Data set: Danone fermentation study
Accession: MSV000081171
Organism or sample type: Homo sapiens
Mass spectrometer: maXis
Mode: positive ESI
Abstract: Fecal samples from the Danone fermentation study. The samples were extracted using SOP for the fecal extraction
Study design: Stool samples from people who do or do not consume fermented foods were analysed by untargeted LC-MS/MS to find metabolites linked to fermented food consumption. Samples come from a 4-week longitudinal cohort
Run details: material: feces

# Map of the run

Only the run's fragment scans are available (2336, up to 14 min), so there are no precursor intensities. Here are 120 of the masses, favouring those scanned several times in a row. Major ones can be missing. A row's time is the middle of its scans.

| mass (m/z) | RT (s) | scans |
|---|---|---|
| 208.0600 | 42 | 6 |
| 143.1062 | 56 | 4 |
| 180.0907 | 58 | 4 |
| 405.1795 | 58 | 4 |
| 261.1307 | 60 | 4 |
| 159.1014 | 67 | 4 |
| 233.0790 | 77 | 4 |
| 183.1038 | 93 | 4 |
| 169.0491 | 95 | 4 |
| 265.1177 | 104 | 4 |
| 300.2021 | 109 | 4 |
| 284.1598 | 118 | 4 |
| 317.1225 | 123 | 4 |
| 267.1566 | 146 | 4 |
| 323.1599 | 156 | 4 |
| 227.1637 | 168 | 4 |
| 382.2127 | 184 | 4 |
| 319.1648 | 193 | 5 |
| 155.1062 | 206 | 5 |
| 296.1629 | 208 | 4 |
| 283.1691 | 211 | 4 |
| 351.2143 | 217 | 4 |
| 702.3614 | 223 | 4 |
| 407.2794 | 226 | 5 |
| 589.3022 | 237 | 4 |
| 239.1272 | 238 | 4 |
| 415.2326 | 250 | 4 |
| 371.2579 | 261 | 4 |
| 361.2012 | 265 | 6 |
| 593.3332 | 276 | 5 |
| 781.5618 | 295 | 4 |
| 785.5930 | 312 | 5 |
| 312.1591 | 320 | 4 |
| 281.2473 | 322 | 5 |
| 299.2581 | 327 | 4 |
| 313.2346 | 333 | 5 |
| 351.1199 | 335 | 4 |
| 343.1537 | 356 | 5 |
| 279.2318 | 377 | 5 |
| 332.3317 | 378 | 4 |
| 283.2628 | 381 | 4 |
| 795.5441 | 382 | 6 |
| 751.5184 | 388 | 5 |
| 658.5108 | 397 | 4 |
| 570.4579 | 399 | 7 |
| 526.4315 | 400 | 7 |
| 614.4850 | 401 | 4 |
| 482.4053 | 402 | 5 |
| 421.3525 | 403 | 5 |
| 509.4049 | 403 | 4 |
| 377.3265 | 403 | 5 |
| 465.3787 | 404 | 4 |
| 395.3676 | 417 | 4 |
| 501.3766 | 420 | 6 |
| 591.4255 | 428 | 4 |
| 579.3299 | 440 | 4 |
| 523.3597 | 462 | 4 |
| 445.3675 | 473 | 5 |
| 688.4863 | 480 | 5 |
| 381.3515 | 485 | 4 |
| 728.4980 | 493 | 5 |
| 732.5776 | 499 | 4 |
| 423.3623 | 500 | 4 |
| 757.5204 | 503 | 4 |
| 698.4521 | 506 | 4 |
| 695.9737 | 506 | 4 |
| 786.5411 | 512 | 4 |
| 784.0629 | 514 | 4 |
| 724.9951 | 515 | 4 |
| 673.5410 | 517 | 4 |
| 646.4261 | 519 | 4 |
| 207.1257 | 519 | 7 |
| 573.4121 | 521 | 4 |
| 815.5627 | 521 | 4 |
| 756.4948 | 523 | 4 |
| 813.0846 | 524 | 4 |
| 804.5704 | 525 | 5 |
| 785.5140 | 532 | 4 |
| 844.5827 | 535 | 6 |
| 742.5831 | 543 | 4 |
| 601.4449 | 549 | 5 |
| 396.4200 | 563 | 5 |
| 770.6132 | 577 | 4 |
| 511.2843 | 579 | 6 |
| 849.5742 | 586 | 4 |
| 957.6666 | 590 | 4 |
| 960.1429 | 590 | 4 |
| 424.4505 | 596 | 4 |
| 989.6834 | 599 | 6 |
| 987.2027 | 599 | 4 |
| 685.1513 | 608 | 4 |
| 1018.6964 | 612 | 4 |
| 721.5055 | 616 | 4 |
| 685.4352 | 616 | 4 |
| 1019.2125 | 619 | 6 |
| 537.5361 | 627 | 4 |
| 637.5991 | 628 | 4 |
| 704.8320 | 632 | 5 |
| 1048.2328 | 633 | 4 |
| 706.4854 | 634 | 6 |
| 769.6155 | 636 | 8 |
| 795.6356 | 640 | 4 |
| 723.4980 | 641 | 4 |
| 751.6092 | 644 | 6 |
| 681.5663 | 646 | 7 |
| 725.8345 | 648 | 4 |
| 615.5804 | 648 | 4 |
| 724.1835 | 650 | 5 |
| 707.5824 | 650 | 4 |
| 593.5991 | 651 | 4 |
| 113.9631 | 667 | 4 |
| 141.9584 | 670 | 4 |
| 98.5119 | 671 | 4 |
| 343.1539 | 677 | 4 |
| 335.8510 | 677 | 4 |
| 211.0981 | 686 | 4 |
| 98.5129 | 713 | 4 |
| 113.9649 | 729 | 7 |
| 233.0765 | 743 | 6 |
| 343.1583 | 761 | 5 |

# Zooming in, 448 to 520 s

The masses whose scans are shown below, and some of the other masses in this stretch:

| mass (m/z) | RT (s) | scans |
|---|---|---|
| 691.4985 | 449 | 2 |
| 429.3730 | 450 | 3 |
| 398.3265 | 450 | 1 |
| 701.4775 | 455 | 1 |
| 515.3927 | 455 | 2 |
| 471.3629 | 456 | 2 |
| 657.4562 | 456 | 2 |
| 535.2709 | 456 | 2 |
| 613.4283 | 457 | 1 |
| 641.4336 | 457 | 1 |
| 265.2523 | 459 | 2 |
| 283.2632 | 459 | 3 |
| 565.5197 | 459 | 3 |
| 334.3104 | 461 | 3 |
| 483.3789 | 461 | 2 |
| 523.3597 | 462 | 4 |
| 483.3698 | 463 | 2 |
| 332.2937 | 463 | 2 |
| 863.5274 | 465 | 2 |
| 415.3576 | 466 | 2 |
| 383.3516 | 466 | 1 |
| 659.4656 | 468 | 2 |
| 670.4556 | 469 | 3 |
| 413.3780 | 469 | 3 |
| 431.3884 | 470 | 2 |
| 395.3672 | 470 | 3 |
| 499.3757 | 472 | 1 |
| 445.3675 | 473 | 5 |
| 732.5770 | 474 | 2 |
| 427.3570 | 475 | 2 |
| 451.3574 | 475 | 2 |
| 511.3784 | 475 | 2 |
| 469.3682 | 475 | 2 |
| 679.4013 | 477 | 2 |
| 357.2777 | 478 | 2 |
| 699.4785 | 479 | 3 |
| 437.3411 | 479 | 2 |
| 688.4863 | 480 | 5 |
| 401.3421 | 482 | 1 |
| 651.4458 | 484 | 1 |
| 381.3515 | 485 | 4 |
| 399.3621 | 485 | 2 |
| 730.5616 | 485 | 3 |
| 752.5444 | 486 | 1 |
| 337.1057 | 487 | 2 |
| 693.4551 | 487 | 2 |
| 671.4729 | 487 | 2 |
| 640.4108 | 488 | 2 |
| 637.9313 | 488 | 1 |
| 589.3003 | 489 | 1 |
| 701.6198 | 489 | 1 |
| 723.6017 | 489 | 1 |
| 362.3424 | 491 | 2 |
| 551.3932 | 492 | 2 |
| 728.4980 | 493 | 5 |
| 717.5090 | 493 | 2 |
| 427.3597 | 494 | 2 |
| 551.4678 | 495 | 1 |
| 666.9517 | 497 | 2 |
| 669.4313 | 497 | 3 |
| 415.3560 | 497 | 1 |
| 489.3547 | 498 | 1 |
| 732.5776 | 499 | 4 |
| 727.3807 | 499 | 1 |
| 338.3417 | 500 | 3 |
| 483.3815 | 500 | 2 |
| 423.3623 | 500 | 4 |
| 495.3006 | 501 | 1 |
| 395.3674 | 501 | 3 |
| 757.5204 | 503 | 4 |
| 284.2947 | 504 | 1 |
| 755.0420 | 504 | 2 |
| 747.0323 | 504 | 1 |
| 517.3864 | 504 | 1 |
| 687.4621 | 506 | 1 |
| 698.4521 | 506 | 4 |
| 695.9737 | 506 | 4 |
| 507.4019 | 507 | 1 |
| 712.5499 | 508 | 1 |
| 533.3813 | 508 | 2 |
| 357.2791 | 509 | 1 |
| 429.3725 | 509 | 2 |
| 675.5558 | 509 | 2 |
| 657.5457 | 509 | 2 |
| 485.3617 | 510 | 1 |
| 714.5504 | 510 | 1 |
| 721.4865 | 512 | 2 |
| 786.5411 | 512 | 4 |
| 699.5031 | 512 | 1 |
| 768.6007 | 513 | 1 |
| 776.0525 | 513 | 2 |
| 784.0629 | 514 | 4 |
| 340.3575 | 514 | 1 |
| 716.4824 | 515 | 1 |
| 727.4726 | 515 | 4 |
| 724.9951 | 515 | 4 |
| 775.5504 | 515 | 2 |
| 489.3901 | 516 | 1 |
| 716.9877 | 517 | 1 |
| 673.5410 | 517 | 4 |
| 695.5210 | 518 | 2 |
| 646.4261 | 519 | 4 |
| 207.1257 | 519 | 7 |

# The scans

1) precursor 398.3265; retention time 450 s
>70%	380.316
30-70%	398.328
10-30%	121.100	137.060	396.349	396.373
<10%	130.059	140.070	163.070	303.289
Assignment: The ion is C23H44NO4+. (p = 0.90).
Fragment ions:
137.060 C8H9O2+
140.070 C7H10NO2+
303.289 C18H39O3+ (loss of C5H5NO)
380.316 C23H42NO3+ (loss of H2O)
398.328 C23H44NO4+ precursor

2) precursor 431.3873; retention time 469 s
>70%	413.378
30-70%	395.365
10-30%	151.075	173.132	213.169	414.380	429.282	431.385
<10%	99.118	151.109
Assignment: The ion is C29H51O2+. (p = 0.98).
Fragment ions:
151.075 C9H11O2+
173.132 C13H17+
395.365 C29H47+ (loss of 2 H2O)
413.378 C29H49O+ (loss of H2O)

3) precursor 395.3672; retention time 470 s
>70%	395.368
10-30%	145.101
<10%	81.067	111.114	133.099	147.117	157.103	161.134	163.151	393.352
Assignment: The ion is C29H47+.

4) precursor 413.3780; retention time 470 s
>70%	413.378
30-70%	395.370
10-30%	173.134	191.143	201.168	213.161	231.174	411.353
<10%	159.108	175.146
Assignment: The ion is C29H49O+.

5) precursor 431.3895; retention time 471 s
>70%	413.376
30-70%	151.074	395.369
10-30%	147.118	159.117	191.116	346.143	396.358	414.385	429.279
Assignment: The ion is C29H51O2+. A better scan would help confirm this. (p = 0.97).
Fragment ions:
151.074 C9H11O2+
159.117 C12H15+
413.376 C29H49O+ (loss of H2O)
414.385 C29H50O+•

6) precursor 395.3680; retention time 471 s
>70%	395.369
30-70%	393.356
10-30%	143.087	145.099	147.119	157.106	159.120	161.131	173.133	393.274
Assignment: Formula: undetermined. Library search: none.

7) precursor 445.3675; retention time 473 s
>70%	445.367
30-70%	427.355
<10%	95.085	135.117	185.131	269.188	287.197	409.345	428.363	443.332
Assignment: The ion is C29H49O3+.

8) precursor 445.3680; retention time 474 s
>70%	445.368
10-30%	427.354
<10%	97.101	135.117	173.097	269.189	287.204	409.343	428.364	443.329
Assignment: Tentative composition C29H49O3+. (p = 0.87). Likely class: Steroids and steroid derivatives.
Fragment ions:
97.101 C7H13+
135.117 C10H15+
427.354 C29H47O2+ (loss of H2O)
428.364 C29H48O2+•
445.368 C29H49O3+ precursor
Structure candidates for C29H48O3 [M+H]+, most likely first:
haloxysterol B, CCC(CC(O)C(C)C1CCC2C3C=CC4=CC(O)CC(O)C4(C)C3CCC12C)C(C)C: 0.05
CCC(CCC(C)C1CCC2C3=C(CCC21C)C1(C)CCC(O)CC12OC2C3O)C(C)C: 0.04
CCC(CCC(C)C1CCC2=C3C(O)C4OC45CC(O)CCC5(C)C3CCC21C)C(C)C: 0.04
none of these: 0.87

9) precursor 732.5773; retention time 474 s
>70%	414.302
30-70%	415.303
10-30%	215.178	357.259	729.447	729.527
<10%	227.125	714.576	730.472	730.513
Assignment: Formula: undetermined. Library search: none.

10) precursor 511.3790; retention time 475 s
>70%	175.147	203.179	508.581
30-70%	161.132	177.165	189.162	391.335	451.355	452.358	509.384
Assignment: Tentative composition C33H51O4+.

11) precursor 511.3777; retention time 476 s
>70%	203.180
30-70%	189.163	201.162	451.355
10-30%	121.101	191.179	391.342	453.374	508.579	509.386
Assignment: The ion is C33H51O4+. (p = 1.00). Likely class: Prenol lipids.
Fragment ions:
121.101 C9H13+
189.163 C14H21+
191.179 C14H23+
203.180 C15H23+
451.355 C31H47O2+ (loss of C2H4O2)

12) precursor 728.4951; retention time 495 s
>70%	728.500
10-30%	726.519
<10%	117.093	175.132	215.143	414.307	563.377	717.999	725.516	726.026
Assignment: Formula: undetermined. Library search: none.

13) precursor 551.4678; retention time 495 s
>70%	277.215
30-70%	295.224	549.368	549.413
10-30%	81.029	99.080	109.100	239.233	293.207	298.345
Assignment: Tentative composition C34H63O5+. A better scan would help confirm this.

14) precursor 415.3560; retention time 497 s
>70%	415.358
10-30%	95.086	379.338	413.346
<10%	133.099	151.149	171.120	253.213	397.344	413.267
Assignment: Tentative composition C28H47O2+.

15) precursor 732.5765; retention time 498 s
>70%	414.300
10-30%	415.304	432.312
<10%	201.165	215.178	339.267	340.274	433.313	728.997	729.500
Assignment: Likely formula C44H77NO7 ([M+H]+, ion C44H78NO7+). (p = 0.89).
Fragment ions:
339.267 C24H35O+
414.300 C26H40NO3+
Structure candidates for C44H77NO7 [M+H]+, most likely first:
CCCCCCC(O)CCCCCCCCCCC(=O)OC1CCC2(C)C(CCC3C2CC(O)C2(C)C(C(C)CCC(=O)NCC(=O)O)CCC32)C1 (in silico): 0.17
CCCCCCCCCCCCCCCC(O)CC(=O)OC1CCC2(C)C(CCC3C2CC(O)C2(C)C(C(C)CCC(=O)NCC(=O)O)CCC32)C1 (in silico): 0.04
none of these: 0.79

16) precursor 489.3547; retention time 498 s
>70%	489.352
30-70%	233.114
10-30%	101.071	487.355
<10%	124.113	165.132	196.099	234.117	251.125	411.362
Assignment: Tentative composition C28H50NaO5+. (p = 0.55).
Fragment ions:
233.114 C12H18NaO3+
251.125 C12H20NaO4+
489.352 C28H50NaO5+ precursor

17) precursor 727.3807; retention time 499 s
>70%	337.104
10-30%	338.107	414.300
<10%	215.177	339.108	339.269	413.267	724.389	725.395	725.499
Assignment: Tentative formulas, best first: C34H60N2NaO11S+ 0.16. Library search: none.

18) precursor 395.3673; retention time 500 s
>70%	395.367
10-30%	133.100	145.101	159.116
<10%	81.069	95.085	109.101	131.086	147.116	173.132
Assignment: Tentative composition C29H47+. (p = 0.88). Likely class: Steroids and steroid derivatives.
Fragment ions:
81.069 C6H9+
95.085 C7H11+
109.101 C8H13+
131.086 C10H11+
133.100 C10H13+
145.101 C11H13+
147.116 C11H15+
159.116 C12H15+
173.132 C13H17+
395.367 C29H47+ precursor
Structure candidates, most likely first:
Ikshusterol, CCC(CCC(C)C1CCC2C3C(O)C=C4CC(O)CCC4(C)C3CCC12C)C(C)C as [M+H-2H2O]+: 0.19
Stigmast-4-ene-3,6-diol, CCC(CCC(C)C1CCC2C3CC(O)C4=CC(O)CCC4(C)C3CCC12C)C(C)C as [M+H-2H2O]+: 0.04
CCC(CCC(C)C1CCC2C3C=CC4=CC=CCC4(C)C3CCC12C)C(C)C as [M+H]+: 0.04
none of these: 0.73

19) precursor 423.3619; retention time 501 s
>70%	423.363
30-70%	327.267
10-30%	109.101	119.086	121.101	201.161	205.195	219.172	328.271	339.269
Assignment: Likely formula C30H46O ([M+H]+, ion C30H47O+). (p = 0.83).
Fragment ions:
109.101 C8H13+
119.086 C9H11+
121.101 C9H13+
205.195 C15H25+
327.267 C23H35O+ (loss of C7H12)
423.363 C30H47O+ precursor

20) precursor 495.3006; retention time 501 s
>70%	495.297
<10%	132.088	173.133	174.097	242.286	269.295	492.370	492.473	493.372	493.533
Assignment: Tentative composition C29H45NaO3P+. This ion alone may not settle the call.

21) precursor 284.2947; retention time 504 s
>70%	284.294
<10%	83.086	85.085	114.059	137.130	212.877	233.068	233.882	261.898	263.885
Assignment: Tentative composition C18H38NO+.

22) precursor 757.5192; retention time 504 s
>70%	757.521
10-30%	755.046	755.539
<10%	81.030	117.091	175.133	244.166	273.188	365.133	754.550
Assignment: Tentative composition C41H75NO9P+. The selected precursor is its M+1 isotope peak.

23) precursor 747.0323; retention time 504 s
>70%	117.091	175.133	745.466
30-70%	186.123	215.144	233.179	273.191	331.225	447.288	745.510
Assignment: By mass alone: 117.091 C6H13O2+. Formula: undetermined. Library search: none.

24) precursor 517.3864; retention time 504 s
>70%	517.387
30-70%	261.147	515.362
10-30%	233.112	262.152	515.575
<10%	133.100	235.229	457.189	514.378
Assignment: The ion is C30H54NaO5+. A better scan would help confirm this.

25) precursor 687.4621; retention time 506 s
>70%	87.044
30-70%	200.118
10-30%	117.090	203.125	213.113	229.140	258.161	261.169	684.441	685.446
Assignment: By mass alone: 87.044 C4H7O2+. Formula: undetermined. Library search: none.

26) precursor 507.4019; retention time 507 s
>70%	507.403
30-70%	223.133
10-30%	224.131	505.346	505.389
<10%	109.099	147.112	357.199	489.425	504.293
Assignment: Tentative composition C29H56NaO5+. A better scan would help confirm this.

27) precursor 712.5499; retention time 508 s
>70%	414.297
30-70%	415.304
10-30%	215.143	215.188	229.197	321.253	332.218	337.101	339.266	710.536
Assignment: Tentative composition C44H74NO6+. (p = 0.88).
Fragment ions:
215.143 C15H19O+
339.266 C24H35O+
415.304 C23H43O6+
Structure candidates for C44H73NO6 [M+H]+, most likely first:
CCCCCC=CCC=CCCCCCCCC(=O)OC1CCC2(C)C(CCC3C2CC(O)C2(C)C(C(C)CCC(=O)NCC(=O)O)CCC32)C1: 0.22
none of these: 0.78

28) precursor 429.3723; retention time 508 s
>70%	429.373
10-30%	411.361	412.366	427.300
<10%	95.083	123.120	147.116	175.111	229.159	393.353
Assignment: The ion is C29H49O2+.

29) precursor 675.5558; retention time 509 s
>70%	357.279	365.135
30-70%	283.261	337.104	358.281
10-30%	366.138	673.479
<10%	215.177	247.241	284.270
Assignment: Tentative composition C42H75O6+.

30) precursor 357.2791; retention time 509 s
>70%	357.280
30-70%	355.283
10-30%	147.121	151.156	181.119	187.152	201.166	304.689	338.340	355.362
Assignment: Formula: undetermined. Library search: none.

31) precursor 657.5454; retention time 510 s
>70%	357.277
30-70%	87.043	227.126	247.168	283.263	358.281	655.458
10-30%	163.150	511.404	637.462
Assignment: The ion is C42H73O5+.

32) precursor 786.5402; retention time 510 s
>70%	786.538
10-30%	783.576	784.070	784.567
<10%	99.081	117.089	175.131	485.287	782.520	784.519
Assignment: Tentative composition C46H77NO7P+. A better scan would help confirm this.

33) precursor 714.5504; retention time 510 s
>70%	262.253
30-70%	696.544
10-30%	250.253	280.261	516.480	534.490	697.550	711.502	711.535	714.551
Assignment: The ion is C40H76NO9+. A better scan would help confirm this.

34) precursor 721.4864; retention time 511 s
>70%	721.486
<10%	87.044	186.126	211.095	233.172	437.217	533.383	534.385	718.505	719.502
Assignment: Tentative composition C39H70NaO10+. A better scan would help confirm this.

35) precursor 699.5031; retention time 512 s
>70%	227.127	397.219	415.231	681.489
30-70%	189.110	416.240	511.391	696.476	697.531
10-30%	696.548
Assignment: Tentative composition C39H71O10+. A better scan would help confirm this.

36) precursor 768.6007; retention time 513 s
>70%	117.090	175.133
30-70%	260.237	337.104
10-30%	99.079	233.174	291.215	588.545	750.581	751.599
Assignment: A weak lead: HexCer 38:3;O3, C44H81NO9, [M+H]+. A better scan would help confirm this. (p = 0.55).
Fragment ions:
117.090 C6H13O2+
175.133 C9H19O3+
233.174 C12H25O4+
260.237 C18H30N+
291.215 C15H31O5+
588.545 C39H72O3+•

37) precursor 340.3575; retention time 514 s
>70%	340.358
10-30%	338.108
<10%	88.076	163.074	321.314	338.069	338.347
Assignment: The ion is C22H46NO+. A better scan would help confirm this.

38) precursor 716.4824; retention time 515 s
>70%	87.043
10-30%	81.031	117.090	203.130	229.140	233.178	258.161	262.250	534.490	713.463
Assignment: By mass alone: 117.090 C6H13O2+, 87.043 C4H7O2+. Formula: undetermined. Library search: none.

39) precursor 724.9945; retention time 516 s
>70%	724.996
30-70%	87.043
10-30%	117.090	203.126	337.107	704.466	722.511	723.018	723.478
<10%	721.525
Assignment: By mass alone: 87.043 C4H7O2+. Formula: undetermined. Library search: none.

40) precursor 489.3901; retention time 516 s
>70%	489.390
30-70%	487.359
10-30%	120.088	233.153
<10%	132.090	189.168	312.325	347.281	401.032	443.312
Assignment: Formula: undetermined. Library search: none.

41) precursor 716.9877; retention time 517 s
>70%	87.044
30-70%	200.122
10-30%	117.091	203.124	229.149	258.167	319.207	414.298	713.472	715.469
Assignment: By mass alone: 117.091 C6H13O2+, 87.044 C4H7O2+. Formula: undetermined. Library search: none.

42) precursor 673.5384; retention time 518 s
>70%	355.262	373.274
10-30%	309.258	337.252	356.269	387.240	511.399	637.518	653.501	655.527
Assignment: Likely formula C42H72O6 ([M+H]+, ion C42H73O6+). (p = 0.95). Likely class: Steroids and steroid derivatives.
Fragment ions:
337.252 C24H33O+
355.262 C24H35O2+
356.269 C24H36O2+•
373.274 C24H37O3+
511.399 C30H55O6+
637.518 C42H69O4+ (loss of 2 H2O)
655.527 C42H71O5+ (loss of H2O)

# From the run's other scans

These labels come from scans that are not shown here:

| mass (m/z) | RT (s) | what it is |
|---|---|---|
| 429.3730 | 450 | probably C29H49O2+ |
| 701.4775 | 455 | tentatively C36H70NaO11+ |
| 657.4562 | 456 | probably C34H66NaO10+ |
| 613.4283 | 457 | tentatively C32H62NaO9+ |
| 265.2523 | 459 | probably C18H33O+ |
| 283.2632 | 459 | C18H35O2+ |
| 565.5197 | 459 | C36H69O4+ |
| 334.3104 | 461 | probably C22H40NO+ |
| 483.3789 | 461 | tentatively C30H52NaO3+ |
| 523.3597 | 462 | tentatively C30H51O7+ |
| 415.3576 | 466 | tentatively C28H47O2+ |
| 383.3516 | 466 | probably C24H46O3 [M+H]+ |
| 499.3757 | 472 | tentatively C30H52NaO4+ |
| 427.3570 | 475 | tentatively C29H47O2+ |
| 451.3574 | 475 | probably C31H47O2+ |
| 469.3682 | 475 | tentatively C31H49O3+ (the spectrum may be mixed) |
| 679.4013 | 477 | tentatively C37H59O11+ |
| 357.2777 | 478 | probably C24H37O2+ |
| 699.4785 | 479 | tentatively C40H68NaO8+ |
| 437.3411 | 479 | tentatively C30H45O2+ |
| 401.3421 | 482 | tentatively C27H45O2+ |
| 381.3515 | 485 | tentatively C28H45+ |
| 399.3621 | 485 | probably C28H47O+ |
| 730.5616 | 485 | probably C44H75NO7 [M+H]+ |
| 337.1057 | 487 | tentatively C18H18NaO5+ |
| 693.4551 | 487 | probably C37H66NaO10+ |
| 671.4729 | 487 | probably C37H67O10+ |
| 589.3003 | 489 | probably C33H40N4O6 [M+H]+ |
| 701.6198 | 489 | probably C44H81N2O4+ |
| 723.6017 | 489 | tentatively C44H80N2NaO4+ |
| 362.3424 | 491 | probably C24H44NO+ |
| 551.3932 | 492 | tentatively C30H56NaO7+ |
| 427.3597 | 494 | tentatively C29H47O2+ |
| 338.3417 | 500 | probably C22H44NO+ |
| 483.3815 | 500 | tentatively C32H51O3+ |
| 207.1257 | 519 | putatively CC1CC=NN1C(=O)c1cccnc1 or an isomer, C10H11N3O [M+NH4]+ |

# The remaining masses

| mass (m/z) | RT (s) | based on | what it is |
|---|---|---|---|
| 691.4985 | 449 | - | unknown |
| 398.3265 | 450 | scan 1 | C23H44NO4+ |
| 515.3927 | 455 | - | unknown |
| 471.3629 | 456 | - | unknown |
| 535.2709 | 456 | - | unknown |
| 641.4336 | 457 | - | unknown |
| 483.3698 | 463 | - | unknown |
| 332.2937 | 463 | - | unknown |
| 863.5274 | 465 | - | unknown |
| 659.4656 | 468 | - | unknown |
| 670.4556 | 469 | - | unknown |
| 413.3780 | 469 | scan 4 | probably C29H49O+ |
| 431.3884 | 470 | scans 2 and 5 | C29H51O2+ |
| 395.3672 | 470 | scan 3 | probably C29H47+ |
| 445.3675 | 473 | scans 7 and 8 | probably C29H49O3+ |
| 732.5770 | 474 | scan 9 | unknown |
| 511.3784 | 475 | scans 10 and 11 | tentatively C33H51O4+ |
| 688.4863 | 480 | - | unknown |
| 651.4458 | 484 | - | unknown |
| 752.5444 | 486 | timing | probably [M+Na]+ of the molecule that gives 730.5616 (C44H75NO7) |
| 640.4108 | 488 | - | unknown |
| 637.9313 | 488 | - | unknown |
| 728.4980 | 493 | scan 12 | unknown |
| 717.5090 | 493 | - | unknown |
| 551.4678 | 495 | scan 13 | tentatively C34H63O5+ |
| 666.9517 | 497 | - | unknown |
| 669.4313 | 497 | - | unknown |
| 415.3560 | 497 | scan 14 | tentatively C28H47O2+ |
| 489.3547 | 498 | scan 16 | tentatively C28H50NaO5+ |
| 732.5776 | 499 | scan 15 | probably C44H77NO7 [M+H]+ |
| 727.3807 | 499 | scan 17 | unknown |
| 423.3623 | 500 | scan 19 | probably C30H46O [M+H]+ |
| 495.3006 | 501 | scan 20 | tentatively C29H45NaO3P+ |
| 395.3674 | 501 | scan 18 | tentatively C29H47+ |
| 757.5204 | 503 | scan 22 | perhaps an isotope peak of C41H75NO9P+ |
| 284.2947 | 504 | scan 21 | tentatively C18H38NO+ |
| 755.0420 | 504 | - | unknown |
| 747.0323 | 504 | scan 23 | unknown |
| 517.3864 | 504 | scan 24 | probably C30H54NaO5+ |
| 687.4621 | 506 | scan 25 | unknown |
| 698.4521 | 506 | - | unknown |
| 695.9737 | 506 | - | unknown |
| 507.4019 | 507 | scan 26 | tentatively C29H56NaO5+ |
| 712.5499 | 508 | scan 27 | tentatively C44H74NO6+ |
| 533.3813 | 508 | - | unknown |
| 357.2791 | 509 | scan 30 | unknown |
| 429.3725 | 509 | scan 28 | probably C29H49O2+ |
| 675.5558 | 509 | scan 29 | tentatively C42H75O6+ |
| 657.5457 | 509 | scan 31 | probably C42H73O5+ |
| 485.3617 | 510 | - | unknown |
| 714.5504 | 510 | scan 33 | probably C40H76NO9+ |
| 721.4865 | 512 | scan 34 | tentatively C39H70NaO10+ |
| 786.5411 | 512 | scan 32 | tentatively C46H77NO7P+ |
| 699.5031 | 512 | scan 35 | tentatively C39H71O10+ |
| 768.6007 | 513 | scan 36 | tentatively HexCer 38:3;O3, C44H81NO9 [M+H]+ |
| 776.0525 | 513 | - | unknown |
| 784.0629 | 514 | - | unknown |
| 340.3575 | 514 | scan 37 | probably C22H46NO+ |
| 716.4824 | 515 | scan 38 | unknown |
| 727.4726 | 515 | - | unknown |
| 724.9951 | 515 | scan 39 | unknown |
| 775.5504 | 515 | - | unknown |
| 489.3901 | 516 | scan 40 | unknown |
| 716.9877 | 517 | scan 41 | unknown |
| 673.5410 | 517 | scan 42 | probably C42H72O6 [M+H]+ |
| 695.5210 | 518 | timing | probably [M+Na]+ of the molecule that gives 673.5410 (C42H72O6) |
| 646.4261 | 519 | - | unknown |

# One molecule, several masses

- At 485 s, 2 masses probably come from one molecule, C44H75NO7: 730.5616 [M+H]+ and 752.5444 [M+Na]+.
- At 517 s, 2 masses probably come from one molecule, C42H72O6: 673.5410 [M+H]+ and 695.5210 [M+Na]+.